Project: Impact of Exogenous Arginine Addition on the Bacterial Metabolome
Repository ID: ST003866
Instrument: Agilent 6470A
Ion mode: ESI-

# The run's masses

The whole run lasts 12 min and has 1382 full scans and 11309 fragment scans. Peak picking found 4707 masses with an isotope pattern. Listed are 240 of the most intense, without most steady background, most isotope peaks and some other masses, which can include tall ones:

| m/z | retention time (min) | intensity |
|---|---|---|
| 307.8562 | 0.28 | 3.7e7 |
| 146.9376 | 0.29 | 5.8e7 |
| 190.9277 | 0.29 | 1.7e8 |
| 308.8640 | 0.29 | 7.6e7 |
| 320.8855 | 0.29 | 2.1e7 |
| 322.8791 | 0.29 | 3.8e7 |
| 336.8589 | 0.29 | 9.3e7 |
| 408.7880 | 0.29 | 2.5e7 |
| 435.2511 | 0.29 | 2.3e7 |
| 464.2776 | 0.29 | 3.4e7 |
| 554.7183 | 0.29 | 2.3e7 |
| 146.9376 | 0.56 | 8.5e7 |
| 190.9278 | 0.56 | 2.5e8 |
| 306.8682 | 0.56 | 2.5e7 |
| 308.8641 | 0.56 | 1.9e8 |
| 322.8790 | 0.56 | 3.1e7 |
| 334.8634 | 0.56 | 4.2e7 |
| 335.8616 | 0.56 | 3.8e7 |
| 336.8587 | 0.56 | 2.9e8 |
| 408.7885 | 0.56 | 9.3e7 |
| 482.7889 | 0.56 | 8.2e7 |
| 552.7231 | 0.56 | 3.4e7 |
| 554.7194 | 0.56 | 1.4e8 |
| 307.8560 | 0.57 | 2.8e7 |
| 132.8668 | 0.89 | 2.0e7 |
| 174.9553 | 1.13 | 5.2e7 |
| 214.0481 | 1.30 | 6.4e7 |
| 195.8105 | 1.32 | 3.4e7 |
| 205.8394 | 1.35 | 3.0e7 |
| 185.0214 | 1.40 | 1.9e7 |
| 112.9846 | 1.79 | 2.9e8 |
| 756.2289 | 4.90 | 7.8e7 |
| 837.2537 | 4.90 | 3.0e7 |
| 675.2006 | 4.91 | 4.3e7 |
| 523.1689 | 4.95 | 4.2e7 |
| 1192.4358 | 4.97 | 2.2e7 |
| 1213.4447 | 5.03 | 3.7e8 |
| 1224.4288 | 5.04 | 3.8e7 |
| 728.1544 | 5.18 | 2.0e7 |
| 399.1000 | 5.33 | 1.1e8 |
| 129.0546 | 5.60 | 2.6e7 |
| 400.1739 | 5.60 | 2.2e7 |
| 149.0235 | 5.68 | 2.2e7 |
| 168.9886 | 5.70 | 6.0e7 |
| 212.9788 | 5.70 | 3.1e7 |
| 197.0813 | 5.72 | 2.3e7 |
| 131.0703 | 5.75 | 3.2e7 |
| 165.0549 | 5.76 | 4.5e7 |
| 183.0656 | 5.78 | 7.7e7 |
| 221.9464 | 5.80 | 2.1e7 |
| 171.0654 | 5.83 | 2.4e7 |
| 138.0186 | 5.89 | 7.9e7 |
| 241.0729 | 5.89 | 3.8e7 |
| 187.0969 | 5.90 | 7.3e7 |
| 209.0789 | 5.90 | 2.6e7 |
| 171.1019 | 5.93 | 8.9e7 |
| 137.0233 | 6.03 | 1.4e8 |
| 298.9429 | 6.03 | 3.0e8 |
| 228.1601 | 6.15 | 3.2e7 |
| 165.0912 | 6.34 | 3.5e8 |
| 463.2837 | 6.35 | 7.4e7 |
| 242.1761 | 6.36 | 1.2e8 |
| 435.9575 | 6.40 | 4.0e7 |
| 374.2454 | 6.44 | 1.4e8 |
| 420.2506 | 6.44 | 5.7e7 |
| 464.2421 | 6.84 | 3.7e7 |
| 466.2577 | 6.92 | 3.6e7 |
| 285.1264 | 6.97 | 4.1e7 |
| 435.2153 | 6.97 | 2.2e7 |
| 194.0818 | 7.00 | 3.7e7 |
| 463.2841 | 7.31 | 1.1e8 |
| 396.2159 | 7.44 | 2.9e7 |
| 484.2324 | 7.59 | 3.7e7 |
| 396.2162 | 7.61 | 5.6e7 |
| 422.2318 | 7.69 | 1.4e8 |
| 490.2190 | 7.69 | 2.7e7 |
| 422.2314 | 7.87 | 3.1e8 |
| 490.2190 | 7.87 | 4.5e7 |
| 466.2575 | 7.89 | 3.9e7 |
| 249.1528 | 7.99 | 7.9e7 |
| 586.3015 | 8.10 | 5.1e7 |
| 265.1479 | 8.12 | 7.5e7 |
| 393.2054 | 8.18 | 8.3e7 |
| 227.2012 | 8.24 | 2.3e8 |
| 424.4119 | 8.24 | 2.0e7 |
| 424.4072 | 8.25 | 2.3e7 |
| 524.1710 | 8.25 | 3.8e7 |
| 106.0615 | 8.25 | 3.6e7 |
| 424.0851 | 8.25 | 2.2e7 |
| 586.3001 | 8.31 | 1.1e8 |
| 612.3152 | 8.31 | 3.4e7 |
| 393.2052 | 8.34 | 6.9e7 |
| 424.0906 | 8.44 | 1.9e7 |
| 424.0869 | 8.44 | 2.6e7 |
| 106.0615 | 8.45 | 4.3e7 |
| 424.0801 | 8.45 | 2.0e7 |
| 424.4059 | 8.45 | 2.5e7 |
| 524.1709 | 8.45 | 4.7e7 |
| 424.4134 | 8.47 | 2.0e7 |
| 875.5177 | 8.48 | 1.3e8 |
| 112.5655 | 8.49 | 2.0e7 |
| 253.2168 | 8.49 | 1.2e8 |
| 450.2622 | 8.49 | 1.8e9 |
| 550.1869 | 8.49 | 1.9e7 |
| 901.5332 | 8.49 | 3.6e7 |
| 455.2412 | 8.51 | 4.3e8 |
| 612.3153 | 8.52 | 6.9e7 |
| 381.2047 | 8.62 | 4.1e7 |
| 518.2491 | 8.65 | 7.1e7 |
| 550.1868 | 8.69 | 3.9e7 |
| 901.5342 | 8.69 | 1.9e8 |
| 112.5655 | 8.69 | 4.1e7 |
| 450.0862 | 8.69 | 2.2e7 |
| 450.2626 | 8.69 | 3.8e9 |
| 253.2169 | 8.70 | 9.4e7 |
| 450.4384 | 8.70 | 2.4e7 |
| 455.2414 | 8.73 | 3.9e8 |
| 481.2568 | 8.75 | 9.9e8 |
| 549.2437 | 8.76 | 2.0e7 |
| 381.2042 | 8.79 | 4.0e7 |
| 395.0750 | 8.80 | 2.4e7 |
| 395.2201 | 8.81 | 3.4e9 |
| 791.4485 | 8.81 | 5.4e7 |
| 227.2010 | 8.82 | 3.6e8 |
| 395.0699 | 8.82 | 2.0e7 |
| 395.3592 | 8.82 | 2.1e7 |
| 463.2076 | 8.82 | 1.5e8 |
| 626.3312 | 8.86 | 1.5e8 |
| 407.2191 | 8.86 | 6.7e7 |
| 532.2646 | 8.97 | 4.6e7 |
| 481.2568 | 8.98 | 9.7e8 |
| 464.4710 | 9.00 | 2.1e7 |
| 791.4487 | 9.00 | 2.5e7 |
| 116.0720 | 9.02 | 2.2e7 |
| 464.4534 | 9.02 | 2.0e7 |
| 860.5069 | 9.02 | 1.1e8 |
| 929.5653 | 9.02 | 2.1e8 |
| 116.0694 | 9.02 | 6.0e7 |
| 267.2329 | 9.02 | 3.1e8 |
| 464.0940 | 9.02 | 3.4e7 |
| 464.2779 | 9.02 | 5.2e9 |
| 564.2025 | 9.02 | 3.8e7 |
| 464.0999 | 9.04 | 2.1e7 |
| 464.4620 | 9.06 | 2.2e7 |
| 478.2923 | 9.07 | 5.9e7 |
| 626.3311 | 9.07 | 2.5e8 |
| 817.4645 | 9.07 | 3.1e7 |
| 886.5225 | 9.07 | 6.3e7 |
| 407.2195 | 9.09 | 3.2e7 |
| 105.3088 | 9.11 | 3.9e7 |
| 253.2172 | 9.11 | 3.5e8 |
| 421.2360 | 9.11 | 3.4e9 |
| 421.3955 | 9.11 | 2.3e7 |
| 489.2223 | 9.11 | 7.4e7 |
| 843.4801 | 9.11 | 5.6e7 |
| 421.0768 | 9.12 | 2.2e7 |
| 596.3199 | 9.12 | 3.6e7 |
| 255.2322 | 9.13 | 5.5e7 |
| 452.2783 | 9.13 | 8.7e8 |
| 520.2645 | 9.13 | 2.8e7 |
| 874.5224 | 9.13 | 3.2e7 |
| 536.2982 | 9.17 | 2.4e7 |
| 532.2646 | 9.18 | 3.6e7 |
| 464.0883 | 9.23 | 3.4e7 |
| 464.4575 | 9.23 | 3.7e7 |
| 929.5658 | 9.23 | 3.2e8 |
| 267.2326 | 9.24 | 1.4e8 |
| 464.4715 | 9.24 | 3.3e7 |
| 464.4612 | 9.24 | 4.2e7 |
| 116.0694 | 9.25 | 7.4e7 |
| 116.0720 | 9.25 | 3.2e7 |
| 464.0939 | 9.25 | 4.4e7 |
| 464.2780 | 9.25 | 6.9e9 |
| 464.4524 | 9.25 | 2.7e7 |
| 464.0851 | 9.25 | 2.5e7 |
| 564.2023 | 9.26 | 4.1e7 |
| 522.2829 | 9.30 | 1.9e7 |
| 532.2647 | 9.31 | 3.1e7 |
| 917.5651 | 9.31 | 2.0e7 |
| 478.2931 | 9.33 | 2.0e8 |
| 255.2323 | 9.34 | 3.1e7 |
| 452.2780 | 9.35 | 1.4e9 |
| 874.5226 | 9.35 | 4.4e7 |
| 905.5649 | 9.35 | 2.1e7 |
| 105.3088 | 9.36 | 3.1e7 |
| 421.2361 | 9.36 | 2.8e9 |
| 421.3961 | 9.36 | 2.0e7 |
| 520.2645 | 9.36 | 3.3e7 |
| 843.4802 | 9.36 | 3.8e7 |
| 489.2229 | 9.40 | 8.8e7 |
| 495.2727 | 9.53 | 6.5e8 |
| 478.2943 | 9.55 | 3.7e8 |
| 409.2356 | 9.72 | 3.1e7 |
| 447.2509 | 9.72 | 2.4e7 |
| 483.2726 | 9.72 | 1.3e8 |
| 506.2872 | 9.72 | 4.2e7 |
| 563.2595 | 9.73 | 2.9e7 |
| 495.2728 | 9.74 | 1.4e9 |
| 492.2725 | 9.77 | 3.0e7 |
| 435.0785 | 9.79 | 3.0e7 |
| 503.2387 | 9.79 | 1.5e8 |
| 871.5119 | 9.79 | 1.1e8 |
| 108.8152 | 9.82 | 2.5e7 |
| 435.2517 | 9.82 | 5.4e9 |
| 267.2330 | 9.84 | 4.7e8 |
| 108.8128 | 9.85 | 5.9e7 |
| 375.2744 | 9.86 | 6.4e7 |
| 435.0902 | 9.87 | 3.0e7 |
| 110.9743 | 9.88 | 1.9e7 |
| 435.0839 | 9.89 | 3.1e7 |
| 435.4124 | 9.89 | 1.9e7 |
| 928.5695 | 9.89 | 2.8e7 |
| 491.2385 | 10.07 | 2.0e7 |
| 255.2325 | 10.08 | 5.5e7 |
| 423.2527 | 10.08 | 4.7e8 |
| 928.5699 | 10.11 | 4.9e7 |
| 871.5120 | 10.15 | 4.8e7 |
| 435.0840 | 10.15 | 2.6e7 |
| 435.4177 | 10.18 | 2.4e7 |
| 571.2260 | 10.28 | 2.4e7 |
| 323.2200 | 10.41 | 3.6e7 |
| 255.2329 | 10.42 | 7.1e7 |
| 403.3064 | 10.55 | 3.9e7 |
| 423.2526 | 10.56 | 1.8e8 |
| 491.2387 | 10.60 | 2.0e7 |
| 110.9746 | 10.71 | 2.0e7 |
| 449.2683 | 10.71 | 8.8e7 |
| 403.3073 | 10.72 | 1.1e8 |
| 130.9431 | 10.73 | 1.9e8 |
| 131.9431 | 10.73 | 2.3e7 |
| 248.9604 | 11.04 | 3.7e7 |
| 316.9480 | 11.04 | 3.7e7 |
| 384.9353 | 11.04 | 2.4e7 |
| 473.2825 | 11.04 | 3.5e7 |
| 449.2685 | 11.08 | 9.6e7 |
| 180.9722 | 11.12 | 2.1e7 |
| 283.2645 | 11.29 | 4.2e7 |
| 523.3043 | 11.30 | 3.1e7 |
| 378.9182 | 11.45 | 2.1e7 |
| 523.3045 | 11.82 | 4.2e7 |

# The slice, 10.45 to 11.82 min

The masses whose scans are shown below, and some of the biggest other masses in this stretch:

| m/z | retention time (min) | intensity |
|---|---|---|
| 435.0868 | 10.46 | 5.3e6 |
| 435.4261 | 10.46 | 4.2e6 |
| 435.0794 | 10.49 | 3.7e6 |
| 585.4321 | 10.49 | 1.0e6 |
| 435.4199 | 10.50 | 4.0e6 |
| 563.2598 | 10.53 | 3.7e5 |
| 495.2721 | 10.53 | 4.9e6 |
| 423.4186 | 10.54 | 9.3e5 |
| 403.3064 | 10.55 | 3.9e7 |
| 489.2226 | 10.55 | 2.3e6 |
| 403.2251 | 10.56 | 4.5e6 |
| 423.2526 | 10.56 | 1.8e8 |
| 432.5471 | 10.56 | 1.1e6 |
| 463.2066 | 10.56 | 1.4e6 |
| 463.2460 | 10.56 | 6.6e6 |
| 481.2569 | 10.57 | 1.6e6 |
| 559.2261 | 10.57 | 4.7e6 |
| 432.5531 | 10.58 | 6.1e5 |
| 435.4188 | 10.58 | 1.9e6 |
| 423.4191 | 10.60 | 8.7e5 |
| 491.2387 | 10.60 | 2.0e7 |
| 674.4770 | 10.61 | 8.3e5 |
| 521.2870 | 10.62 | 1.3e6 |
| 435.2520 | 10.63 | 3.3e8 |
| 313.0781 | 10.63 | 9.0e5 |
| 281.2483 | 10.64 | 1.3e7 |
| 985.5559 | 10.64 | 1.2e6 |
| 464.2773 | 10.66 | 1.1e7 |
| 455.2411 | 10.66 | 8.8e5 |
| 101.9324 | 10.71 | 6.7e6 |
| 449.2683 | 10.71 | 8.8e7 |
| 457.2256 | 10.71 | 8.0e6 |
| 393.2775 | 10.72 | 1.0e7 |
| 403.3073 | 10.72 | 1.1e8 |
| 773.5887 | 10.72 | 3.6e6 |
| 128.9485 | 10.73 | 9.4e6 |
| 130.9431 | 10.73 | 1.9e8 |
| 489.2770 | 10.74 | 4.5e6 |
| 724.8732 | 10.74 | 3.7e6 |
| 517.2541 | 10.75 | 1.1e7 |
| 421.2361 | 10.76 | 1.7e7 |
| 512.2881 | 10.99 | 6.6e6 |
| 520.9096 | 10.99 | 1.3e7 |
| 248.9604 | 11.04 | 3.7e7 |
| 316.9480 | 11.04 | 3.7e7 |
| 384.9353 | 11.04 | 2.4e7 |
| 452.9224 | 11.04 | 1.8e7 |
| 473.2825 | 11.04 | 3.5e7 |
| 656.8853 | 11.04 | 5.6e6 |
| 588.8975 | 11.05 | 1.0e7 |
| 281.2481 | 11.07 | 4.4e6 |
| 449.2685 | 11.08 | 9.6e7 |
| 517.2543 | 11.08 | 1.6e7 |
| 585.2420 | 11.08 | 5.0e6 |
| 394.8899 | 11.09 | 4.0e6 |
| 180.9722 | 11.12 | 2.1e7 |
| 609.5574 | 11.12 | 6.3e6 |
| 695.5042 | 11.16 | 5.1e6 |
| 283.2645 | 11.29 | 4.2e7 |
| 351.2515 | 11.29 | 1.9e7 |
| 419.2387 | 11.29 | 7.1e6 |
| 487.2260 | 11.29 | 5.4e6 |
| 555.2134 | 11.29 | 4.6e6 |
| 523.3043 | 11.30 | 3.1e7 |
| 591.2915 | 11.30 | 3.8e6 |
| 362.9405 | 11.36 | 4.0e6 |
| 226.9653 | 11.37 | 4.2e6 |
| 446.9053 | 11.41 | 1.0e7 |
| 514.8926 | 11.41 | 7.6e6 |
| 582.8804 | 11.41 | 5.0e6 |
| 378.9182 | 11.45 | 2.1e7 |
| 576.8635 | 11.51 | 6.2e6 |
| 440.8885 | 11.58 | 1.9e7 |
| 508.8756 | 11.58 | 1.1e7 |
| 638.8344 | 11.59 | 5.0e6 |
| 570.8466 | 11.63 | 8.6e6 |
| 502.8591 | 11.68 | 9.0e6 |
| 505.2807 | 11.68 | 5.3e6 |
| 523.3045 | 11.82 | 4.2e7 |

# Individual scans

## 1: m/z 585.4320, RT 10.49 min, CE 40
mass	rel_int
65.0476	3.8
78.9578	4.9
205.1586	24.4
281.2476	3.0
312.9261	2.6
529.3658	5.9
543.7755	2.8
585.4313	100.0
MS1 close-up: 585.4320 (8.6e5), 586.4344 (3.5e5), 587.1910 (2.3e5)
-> Losses from the precursor: C4H8 to 529.3658. Tentative formulas, best first: C33H62O6P- 0.21.

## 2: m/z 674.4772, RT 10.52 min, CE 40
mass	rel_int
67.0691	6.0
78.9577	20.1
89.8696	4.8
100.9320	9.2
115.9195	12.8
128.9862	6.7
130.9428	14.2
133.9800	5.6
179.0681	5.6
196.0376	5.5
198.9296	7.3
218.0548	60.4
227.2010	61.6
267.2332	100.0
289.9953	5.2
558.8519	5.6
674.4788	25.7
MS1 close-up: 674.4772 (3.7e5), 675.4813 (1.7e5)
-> [M-H]- of PE 14:0_17:1, C36H70NO8P (rule-based lipid annotation).
Fragment ions: 78.9577: O3P-; 196.0376: C5H11NO5P-; 227.2010: C14H27O2-; 267.2332: C17H31O2-; 674.4788: precursor

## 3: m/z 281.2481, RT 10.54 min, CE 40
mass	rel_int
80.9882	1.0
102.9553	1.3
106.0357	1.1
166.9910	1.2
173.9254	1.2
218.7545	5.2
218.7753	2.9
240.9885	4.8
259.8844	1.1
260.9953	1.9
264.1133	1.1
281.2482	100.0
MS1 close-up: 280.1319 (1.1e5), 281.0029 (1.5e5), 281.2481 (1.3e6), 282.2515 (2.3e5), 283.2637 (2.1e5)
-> Best ion formula, uncertain: C18H33O2-.

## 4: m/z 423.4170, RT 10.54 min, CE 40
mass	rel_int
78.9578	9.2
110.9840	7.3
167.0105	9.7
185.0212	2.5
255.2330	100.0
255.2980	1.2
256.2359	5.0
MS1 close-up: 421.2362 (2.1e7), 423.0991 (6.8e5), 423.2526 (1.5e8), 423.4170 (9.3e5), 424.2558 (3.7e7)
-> Likely formula C28H56O2 ([M-H]-, ion C28H55O2-). Class: Fatty Acyls. This scan alone may not settle the call. The spectrum may be mixed.
Fragment ions: 255.2330: C16H31O2-
Possible structures for C28H56O2 [M-H]- (probability): 0.13 octacosanoate, CCCCCCCCCCCCCCCCCCCCCCCCCCCC(=O)O; 0.04 3-hydroxyoctacosanal, CCCCCCCCCCCCCCCCCCCCCCCCCC(O)CC=O; 0.03 8-methylnonyl octadecanoate, CCCCCCCCCCCCCCCCCC(=O)OCCCCCCCC(C)C; 0.80 something else

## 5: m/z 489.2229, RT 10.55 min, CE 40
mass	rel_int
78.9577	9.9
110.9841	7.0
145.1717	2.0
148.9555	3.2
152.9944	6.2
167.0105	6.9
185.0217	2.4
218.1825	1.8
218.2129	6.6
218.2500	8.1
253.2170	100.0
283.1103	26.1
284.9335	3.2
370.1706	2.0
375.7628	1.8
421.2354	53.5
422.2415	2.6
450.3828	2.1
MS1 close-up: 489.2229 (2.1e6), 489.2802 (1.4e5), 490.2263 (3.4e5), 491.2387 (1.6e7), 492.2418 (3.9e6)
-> Likely formula C20H39O7P ([M-H+HCOONa]-, ion C21H39NaO9P-). Another ion of the same compound would help confirm this.
Fragment ions: 78.9577: O3P-; 253.2170: C16H29O2-; 421.2354: C20H38O7P- (loss of CHNaO2)

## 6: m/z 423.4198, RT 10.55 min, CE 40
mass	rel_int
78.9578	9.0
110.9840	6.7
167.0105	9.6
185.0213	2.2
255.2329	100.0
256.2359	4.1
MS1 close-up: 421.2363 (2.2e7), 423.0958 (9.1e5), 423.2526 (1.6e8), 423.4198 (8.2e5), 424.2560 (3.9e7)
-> Likely formula C28H56O2 ([M-H]-, ion C28H55O2-). Class: Fatty Acyls.
Fragment ions: 255.2329: C16H31O2-

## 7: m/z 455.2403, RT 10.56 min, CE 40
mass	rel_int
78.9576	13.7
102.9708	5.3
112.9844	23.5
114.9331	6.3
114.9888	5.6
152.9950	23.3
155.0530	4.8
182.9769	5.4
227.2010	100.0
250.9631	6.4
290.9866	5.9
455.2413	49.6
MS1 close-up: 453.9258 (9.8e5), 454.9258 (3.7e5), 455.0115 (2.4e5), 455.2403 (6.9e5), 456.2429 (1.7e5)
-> Composition C20H40O9P-; not identified further. Class: Glycerophospholipids.
Fragment ions: 78.9576: O3P-; 152.9950: C3H6O5P-; 227.2010: C14H27O2-; 455.2413: precursor

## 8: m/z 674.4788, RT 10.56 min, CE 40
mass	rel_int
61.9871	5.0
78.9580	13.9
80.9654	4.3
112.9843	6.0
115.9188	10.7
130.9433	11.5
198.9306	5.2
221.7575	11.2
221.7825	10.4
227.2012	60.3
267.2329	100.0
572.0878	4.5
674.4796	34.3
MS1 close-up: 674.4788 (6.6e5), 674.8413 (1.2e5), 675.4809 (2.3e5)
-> Likely formula C36H70NO8P ([M-H]-, ion C36H69NO8P-). Class: Glycerophospholipids. This scan alone may not settle the call.
Fragment ions: 78.9580: O3P-; 227.2012: C14H27O2-; 267.2329: C17H31O2-; 674.4796: precursor

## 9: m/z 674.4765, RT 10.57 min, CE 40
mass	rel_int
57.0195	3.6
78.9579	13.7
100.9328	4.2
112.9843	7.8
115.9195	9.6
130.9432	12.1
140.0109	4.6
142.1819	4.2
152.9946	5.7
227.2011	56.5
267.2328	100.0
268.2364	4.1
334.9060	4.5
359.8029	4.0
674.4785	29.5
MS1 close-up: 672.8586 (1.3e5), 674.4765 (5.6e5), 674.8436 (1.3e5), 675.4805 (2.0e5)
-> Level 3: PE 14:0_17:1 | C36H70NO8P | [M-H]-. Double-bond positions are not determined.
Fragment ions: 78.9579: O3P-; 140.0109: C2H7NO4P-; 152.9946: C3H6O5P-; 227.2011: C14H27O2-; 267.2328: C17H31O2-; 674.4785: precursor

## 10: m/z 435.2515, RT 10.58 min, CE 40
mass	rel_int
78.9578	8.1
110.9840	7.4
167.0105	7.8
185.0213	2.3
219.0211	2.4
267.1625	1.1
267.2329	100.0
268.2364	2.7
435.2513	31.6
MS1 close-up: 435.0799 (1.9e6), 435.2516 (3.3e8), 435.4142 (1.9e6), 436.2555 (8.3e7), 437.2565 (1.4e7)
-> Lipid LPA 18:1 (C21H41O7P, [M-H]-); chains and positions are not fixed.
Fragment ions: 78.9578: O3P-; 110.9840: CH4O4P-; 167.0105: C4H8O5P-; 267.2329: C17H31O2-; 435.2513: precursor

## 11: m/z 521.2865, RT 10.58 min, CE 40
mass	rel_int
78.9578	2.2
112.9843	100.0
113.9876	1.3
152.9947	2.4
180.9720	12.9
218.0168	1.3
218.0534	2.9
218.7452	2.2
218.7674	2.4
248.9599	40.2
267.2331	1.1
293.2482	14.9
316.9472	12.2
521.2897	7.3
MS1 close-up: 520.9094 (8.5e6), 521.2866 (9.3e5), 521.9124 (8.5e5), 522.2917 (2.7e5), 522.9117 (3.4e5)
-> Best ion formula, uncertain: C25H46O9P-. Some main peaks are unassigned, so the spectrum may be mixed. The spectrum may be mixed.

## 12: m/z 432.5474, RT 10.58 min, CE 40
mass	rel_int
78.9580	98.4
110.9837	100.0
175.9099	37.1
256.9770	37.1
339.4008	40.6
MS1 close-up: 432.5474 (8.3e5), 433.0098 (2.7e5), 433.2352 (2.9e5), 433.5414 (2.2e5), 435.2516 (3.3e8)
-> Reads as inorganic or metal-containing ion.

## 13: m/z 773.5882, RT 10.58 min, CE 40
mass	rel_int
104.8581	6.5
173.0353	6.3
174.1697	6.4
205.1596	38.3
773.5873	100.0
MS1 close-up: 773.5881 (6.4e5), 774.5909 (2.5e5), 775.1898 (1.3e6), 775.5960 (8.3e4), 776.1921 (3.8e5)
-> Likely Irganox 1330, Cc1c(Cc2cc(C(C)(C)C)c(O)c(C(C)(C)C)c2)c(C)c(Cc2cc(C(C)(C)C)c(O)c(C(C)(C)C)c2)c(C)c1Cc1cc(C(C)(C)C)c(O)c(C(C)(C)C)c1 or a close isomer (C54H78O3, [M-H]-).
Fragment ions: 205.1596: C14H21O-; 773.5873: precursor
Possible structures for C54H78O3 [M-H]- (probability): 0.38 Irganox 1330, Cc1c(Cc2cc(C(C)(C)C)c(O)c(C(C)(C)C)c2)c(C)c(Cc2cc(C(C)(C)C)c(O)c(C(C)(C)C)c2)c(C)c1Cc1cc(C(C)(C)C)c(O)c(C(C)(C)C)c1; 0.05 Cc1c(Cc2c(C(C)(C)C)cc(O)cc2C(C)(C)C)c(C)c(Cc2c(C(C)(C)C)cc(O)cc2C(C)(C)C)c(C)c1Cc1c(C(C)(C)C)cc(O)cc1C(C)(C)C; 0.04 Cc1c(Cc2cc(C(C)(C)C)cc(C(C)(C)C)c2O)c(C)c(Cc2cc(C(C)(C)C)cc(C(C)(C)C)c2O)c(C)c1Cc1cc(C(C)(C)C)cc(C(C)(C)C)c1O; 0.53 something else

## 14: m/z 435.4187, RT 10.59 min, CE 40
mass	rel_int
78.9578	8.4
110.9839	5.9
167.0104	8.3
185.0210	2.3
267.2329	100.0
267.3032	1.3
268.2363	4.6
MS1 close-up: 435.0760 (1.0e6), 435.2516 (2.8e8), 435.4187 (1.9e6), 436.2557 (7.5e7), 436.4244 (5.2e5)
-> Tentative formulas, best first: C29H55O2- 0.71. If right, neutral C29H56O2, [M-H]-. The spectrum may be mixed.

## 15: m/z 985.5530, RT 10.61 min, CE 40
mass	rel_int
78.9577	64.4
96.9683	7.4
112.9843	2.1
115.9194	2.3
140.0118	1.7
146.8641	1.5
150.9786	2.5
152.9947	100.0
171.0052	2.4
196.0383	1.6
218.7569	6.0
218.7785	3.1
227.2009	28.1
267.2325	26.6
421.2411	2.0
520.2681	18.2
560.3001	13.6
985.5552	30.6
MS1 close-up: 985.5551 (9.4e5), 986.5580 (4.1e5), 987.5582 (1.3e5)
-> Likely formula C23H44NO8P ([2M-H]-, ion C46H87N2O16P2-). Another ion of the same compound would help confirm this.
Fragment ions: 78.9577: O3P-; 96.9683: H2O4P-; 227.2009: C14H27O2-; 267.2325: C17H31O2-; 560.3001: C27H47NO9P-; 985.5552: precursor

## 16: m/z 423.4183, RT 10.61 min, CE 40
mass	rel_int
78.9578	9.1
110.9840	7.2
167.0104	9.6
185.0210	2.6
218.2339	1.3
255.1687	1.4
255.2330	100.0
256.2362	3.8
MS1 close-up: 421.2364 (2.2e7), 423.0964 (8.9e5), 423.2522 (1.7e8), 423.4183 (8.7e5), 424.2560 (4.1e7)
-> Likely formula C28H56O2 ([M-H]-, ion C28H55O2-). Class: Fatty Acyls. This scan alone may not settle the call. The spectrum may be mixed.
Fragment ions: 255.2330: C16H31O2-
Possible structures for C28H56O2 [M-H]- (probability): 0.13 octacosanoate, CCCCCCCCCCCCCCCCCCCCCCCCCCCC(=O)O; 0.04 3-hydroxyoctacosanal, CCCCCCCCCCCCCCCCCCCCCCCCCC(O)CC=O; 0.03 8-methylnonyl octadecanoate, CCCCCCCCCCCCCCCCCC(=O)OCCCCCCCC(C)C; 0.80 something else

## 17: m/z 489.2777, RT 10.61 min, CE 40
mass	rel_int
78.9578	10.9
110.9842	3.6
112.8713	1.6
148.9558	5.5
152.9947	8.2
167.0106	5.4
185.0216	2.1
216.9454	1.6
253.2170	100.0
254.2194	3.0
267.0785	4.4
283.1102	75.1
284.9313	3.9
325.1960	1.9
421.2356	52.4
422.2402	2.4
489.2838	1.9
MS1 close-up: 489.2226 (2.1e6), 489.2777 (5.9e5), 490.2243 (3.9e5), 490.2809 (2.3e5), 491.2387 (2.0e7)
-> Best ion formula, uncertain: C28H42O5P-. The spectrum may be mixed.
Fragment ions: 78.9578: O3P-; 152.9947: C3H6O5P-; 167.0106: C4H8O5P-; 253.2170: C16H29O2-; 283.1102: C14H20O4P-

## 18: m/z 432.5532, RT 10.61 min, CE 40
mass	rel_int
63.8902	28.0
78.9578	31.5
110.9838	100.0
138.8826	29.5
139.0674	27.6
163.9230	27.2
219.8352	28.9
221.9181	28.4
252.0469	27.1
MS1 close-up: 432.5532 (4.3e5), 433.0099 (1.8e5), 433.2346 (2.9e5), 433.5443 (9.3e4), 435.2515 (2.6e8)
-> Reads as inorganic or metal-containing ion. The spectrum may be mixed.

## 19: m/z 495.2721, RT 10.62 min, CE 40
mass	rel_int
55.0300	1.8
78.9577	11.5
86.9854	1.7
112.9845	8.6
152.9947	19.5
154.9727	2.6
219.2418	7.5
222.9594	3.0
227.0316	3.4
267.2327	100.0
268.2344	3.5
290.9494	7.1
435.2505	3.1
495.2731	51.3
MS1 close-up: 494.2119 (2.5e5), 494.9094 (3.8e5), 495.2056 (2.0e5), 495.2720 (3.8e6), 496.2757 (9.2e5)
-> [M-H]- of LPG 17:1, C23H45O9P (rule-based lipid annotation).
Fragment ions: 78.9577: O3P-; 152.9947: C3H6O5P-; 267.2327: C17H31O2-; 495.2731: precursor

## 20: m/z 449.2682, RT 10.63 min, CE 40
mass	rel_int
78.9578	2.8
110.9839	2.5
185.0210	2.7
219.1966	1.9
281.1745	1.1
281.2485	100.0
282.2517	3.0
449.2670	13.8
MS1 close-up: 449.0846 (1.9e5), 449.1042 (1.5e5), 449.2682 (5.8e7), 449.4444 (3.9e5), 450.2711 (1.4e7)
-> Likely formula C22H43O7P ([M-H]-, ion C22H42O7P-). Class: Glycerophospholipids.
Fragment ions: 281.2485: C18H33O2-; 449.2670: precursor
Possible structures for C22H43O7P [M-H]- (probability): 0.47 CCCCCCCCC=CCCCCCCCC(=O)OCC(O)COP(=O)(O)OC; 0.17 CCCCCCCCC=CCCCCCCCC(=O)OC(CO)COP(=O)(O)OC; 0.04 (2-methoxy-3-phosphonooxypropyl) (Z)-octadec-9-enoate, CCCCCCCCC=CCCCCCCCC(=O)OCC(COP(=O)(O)O)OC; 0.32 something else

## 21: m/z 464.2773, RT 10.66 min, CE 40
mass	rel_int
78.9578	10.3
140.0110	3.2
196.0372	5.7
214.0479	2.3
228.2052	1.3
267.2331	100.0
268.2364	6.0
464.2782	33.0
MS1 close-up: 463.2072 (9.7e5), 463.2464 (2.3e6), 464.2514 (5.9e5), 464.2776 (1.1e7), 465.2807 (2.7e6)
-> [M-H]- of LPE 17:1, C22H44NO7P (rule-based lipid annotation).
Fragment ions: 78.9578: O3P-; 196.0372: C5H11NO5P-; 267.2331: C17H31O2-; 464.2782: precursor

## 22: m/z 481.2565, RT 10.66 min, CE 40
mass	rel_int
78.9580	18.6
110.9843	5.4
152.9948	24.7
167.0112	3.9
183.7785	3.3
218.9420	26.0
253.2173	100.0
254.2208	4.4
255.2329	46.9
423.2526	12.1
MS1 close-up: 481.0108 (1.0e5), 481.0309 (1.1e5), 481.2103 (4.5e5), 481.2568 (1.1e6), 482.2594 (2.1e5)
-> Composition C22H42O9P-; not identified further. Class: Glycerophospholipids.
Fragment ions: 78.9580: O3P-; 110.9843: CH4O4P-; 152.9948: C3H6O5P-; 253.2173: C16H29O2-; 255.2329: C16H31O2-; 423.2526: C20H40O7P- (loss of C2H2O2)

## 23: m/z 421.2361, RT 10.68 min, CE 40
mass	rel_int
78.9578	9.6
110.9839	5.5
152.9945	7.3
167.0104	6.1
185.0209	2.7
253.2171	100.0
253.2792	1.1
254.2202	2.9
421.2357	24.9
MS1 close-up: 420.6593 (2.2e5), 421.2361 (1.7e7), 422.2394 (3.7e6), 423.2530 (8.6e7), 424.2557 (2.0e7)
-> Likely formula C20H39O7P ([M-H]-, ion C20H38O7P-). Class: Glycerophospholipids.
Fragment ions: 78.9578: O3P-; 110.9839: CH4O4P-; 152.9945: C3H6O5P-; 167.0104: C4H8O5P-; 253.2171: C16H29O2-; 421.2357: precursor
Possible structures for C20H39O7P [M-H]- (probability): 0.17 CCCCCCC=CCCCCCCCC(=O)OCC(O)COP(=O)(O)OC (in silico); 0.04 CCCCCCC=CCCCCCCCC(=O)OC(CO)COP(=O)(O)OC (in silico); 0.79 something else

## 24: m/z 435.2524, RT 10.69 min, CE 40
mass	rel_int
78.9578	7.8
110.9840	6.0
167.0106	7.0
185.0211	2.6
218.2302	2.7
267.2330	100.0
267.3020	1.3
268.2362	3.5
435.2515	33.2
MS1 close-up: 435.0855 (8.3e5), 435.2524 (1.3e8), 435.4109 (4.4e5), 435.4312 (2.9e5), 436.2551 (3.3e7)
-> Lipid LPA 18:1 (C21H41O7P, [M-H]-); chains and positions are not fixed.
Fragment ions: 78.9578: O3P-; 110.9840: CH4O4P-; 167.0106: C4H8O5P-; 267.2330: C17H31O2-; 435.2515: precursor

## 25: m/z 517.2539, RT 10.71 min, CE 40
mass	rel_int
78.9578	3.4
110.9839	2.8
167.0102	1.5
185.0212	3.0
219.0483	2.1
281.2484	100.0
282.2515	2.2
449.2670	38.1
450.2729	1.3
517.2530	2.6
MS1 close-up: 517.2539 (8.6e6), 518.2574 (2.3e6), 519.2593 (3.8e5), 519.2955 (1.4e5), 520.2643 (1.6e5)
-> Comes out with scan 20, and the two masses fit one molecule, C22H43O7P, as [M-H]- there and [M-H+HCOONa]- here. The ion is then C23H43NaO9P-.
Fragment ions: 281.2484: C18H33O2-; 449.2670: C22H42O7P- (loss of CHNaO2); 517.2530: precursor

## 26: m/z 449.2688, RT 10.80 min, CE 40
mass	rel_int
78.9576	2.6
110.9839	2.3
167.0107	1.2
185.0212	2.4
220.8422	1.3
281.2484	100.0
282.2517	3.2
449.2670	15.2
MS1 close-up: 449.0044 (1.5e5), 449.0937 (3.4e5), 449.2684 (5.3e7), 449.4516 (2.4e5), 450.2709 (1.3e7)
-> Likely formula C22H43O7P ([M-H]-, ion C22H42O7P-). Class: Glycerophospholipids.
Fragment ions: 281.2484: C18H33O2-; 449.2670: precursor
Possible structures for C22H43O7P [M-H]- (probability): 0.47 CCCCCCCCC=CCCCCCCCC(=O)OCC(O)COP(=O)(O)OC; 0.17 CCCCCCCCC=CCCCCCCCC(=O)OC(CO)COP(=O)(O)OC; 0.04 (2-methoxy-3-phosphonooxypropyl) (Z)-octadec-9-enoate, CCCCCCCCC=CCCCCCCCC(=O)OCC(COP(=O)(O)O)OC; 0.32 something else

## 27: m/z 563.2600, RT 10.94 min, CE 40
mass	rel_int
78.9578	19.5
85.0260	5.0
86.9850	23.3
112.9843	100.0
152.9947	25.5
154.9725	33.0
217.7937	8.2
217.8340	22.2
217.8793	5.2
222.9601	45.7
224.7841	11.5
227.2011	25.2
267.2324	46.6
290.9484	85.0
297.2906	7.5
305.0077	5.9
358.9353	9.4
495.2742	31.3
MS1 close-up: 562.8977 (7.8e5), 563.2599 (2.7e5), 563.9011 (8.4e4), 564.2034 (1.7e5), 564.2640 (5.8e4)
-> Best ion formula, uncertain: C24H45NaO11P-. Another ion of the same compound would help confirm this. The spectrum may be mixed.
Fragment ions: 78.9578: O3P-; 85.0260: C2H6NaO2-; 112.9843: C2H2NaO4-; 222.9601: C3H5NaO8P-; 227.2011: C14H27O2-; 267.2324: C17H31O2-

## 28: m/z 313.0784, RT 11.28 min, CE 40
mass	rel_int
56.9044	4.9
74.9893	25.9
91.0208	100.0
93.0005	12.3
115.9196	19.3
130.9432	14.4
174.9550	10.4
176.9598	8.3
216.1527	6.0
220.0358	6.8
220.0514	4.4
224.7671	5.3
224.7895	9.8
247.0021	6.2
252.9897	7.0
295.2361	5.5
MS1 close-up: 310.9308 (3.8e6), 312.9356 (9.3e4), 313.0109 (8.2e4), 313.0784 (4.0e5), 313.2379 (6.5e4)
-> Tentative formulas, best first: C14H12F3N2O3- 0.15.

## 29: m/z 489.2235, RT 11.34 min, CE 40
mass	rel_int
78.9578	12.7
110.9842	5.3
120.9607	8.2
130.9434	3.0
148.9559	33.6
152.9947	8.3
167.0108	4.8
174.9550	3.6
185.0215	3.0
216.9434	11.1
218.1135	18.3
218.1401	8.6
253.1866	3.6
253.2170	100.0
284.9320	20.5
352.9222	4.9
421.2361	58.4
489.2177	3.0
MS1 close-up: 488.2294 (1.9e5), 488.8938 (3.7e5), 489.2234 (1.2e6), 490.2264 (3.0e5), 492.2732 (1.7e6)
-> Likely formula C20H39O7P ([M-H+HCOONa]-, ion C21H39NaO9P-). Class: Glycerophospholipids. Another ion of the same compound would help confirm this.
Fragment ions: 78.9578: O3P-; 253.2170: C16H29O2-; 421.2361: C20H38O7P- (loss of CHNaO2); 489.2177: precursor

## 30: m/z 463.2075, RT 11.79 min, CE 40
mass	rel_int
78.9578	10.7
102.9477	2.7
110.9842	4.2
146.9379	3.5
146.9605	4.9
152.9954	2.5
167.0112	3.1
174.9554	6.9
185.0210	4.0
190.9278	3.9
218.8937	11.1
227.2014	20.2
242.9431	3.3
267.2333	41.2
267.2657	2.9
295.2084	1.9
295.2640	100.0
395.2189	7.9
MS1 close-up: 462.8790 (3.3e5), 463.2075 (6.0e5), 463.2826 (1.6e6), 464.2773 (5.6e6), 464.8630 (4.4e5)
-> Best ion formula, uncertain: C19H37NaO9P-. Another ion of the same compound would help confirm this. The spectrum may be mixed.

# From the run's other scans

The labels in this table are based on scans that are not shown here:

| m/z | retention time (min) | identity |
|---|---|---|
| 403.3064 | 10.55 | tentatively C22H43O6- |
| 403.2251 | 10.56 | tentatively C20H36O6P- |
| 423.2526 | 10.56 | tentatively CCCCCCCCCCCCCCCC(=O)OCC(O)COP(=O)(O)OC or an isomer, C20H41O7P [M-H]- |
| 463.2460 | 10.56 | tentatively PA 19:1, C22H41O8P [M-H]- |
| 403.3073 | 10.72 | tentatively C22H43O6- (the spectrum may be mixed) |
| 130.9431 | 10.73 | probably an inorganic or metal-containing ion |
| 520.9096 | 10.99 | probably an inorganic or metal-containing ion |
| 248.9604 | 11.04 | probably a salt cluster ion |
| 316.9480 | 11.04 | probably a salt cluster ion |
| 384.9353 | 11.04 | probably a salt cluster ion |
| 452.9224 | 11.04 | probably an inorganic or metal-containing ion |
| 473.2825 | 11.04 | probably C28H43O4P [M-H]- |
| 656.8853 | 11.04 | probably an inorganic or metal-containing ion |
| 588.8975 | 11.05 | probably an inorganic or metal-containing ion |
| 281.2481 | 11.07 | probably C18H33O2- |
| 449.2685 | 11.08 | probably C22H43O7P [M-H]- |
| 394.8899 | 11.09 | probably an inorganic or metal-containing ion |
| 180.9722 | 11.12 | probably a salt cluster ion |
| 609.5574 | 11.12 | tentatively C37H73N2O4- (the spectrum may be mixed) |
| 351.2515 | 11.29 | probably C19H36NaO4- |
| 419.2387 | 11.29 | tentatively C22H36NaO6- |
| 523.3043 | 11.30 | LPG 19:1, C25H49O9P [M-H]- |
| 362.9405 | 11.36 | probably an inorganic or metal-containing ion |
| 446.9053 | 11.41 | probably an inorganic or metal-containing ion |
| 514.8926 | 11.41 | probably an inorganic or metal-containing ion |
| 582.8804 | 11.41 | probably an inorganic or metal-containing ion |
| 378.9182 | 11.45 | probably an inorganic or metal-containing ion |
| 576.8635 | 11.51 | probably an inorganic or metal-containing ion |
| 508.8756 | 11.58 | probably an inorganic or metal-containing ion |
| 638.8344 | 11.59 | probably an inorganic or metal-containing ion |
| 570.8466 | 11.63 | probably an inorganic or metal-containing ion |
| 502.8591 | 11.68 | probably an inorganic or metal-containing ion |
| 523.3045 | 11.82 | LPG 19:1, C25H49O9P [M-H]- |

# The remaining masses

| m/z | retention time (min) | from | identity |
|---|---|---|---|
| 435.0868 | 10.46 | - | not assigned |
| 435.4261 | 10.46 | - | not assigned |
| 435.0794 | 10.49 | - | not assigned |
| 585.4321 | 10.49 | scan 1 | not assigned |
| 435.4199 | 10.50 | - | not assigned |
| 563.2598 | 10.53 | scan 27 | tentatively C24H45NaO11P- (the spectrum may be mixed) |
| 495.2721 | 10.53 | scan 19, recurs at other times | LPG 17:1, C23H45O9P [M-H]- (perhaps background, or a peak's tail) |
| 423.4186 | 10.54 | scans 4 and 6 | probably C28H56O2 [M-H]- (the spectrum may be mixed) |
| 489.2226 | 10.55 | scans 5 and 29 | probably C20H39O7P [M-H+HCOONa]- |
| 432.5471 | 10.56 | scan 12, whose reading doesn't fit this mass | not assigned |
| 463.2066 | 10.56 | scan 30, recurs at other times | tentatively C19H37NaO9P- (the spectrum may be mixed) (perhaps background, or a peak's tail) |
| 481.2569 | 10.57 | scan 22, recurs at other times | C22H42O9P- (perhaps background, or a peak's tail) |
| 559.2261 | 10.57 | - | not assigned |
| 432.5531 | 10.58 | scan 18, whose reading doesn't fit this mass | not assigned |
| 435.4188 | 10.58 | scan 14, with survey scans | probably an isotope peak of 435.0844 |
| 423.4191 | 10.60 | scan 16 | probably C28H56O2 [M-H]- (the spectrum may be mixed) |
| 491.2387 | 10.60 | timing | probably [M-H+HCOONa]- of the molecule that gives 423.2526 (tentatively CCCCCCCCCCCCCCCC(=O)OCC(O)COP(=O)(O)OC or an isomer) |
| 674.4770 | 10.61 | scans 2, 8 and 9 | PE 14:0_17:1, C36H70NO8P [M-H]- |
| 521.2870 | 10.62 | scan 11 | tentatively C25H46O9P- (the spectrum may be mixed) |
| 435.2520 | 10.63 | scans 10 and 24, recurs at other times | LPA 18:1, C21H41O7P [M-H]- (perhaps background, or a peak's tail) |
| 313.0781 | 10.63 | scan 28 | not assigned |
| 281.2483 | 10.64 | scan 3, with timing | C18H33O2-, probably an in-source fragment of the molecule that gives 449.2683 (C22H43O7P) |
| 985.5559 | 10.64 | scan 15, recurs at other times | probably C23H44NO8P [2M-H]- (perhaps background, or a peak's tail) |
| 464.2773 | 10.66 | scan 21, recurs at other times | LPE 17:1, C22H44NO7P [M-H]- (perhaps background, or a peak's tail) |
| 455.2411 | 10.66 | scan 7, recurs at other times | C20H40O9P- (perhaps background, or a peak's tail) |
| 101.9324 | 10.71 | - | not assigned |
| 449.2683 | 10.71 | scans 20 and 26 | probably C22H43O7P [M-H]- |
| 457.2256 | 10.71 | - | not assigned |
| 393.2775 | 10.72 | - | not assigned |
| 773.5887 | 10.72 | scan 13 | likely Irganox 1330 or an isomer, C54H78O3 [M-H]-, usually a lab contaminant |
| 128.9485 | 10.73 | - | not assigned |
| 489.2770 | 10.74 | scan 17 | tentatively C28H42O5P- (the spectrum may be mixed) |
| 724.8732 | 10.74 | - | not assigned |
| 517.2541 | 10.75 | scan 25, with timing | probably [M-H+HCOONa]- of the molecule that gives 449.2683 (C22H43O7P) |
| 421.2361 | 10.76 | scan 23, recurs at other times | probably C20H39O7P [M-H]- (perhaps background, or a peak's tail) |
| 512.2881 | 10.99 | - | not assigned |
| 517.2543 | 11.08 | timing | probably [M-H+HCOONa]- of the molecule that gives 449.2685 (C22H43O7P) |
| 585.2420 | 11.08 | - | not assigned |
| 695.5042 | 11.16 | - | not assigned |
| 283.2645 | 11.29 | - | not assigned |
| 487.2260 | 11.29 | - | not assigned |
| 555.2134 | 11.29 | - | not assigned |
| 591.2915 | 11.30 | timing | probably [M-H+HCOONa]- of the molecule that gives 523.3043 (LPG 19:1) |
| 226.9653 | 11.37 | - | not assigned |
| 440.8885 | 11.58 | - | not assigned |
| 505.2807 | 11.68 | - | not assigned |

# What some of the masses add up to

- At 10.56 min, 2 masses probably come from one molecule, tentatively CCCCCCCCCCCCCCCC(=O)OCC(O)COP(=O)(O)OC or an isomer (C20H41O7P): 423.2526 [M-H]- and 491.2387 [M-H+HCOONa]-.
- At 10.71 min, 3 masses probably come from one molecule, C22H43O7P: 449.2683 [M-H]-, 517.2541 [M-H+HCOONa]- and 281.2483 fragment.
- At 11.08 min, 2 masses probably come from one molecule, C22H43O7P: 449.2685 [M-H]- and 517.2543 [M-H+HCOONa]-.
- At 11.30 min, 2 masses probably come from one molecule, LPG 19:1 (C25H49O9P): 523.3043 [M-H]- and 591.2915 [M-H+HCOONa]-.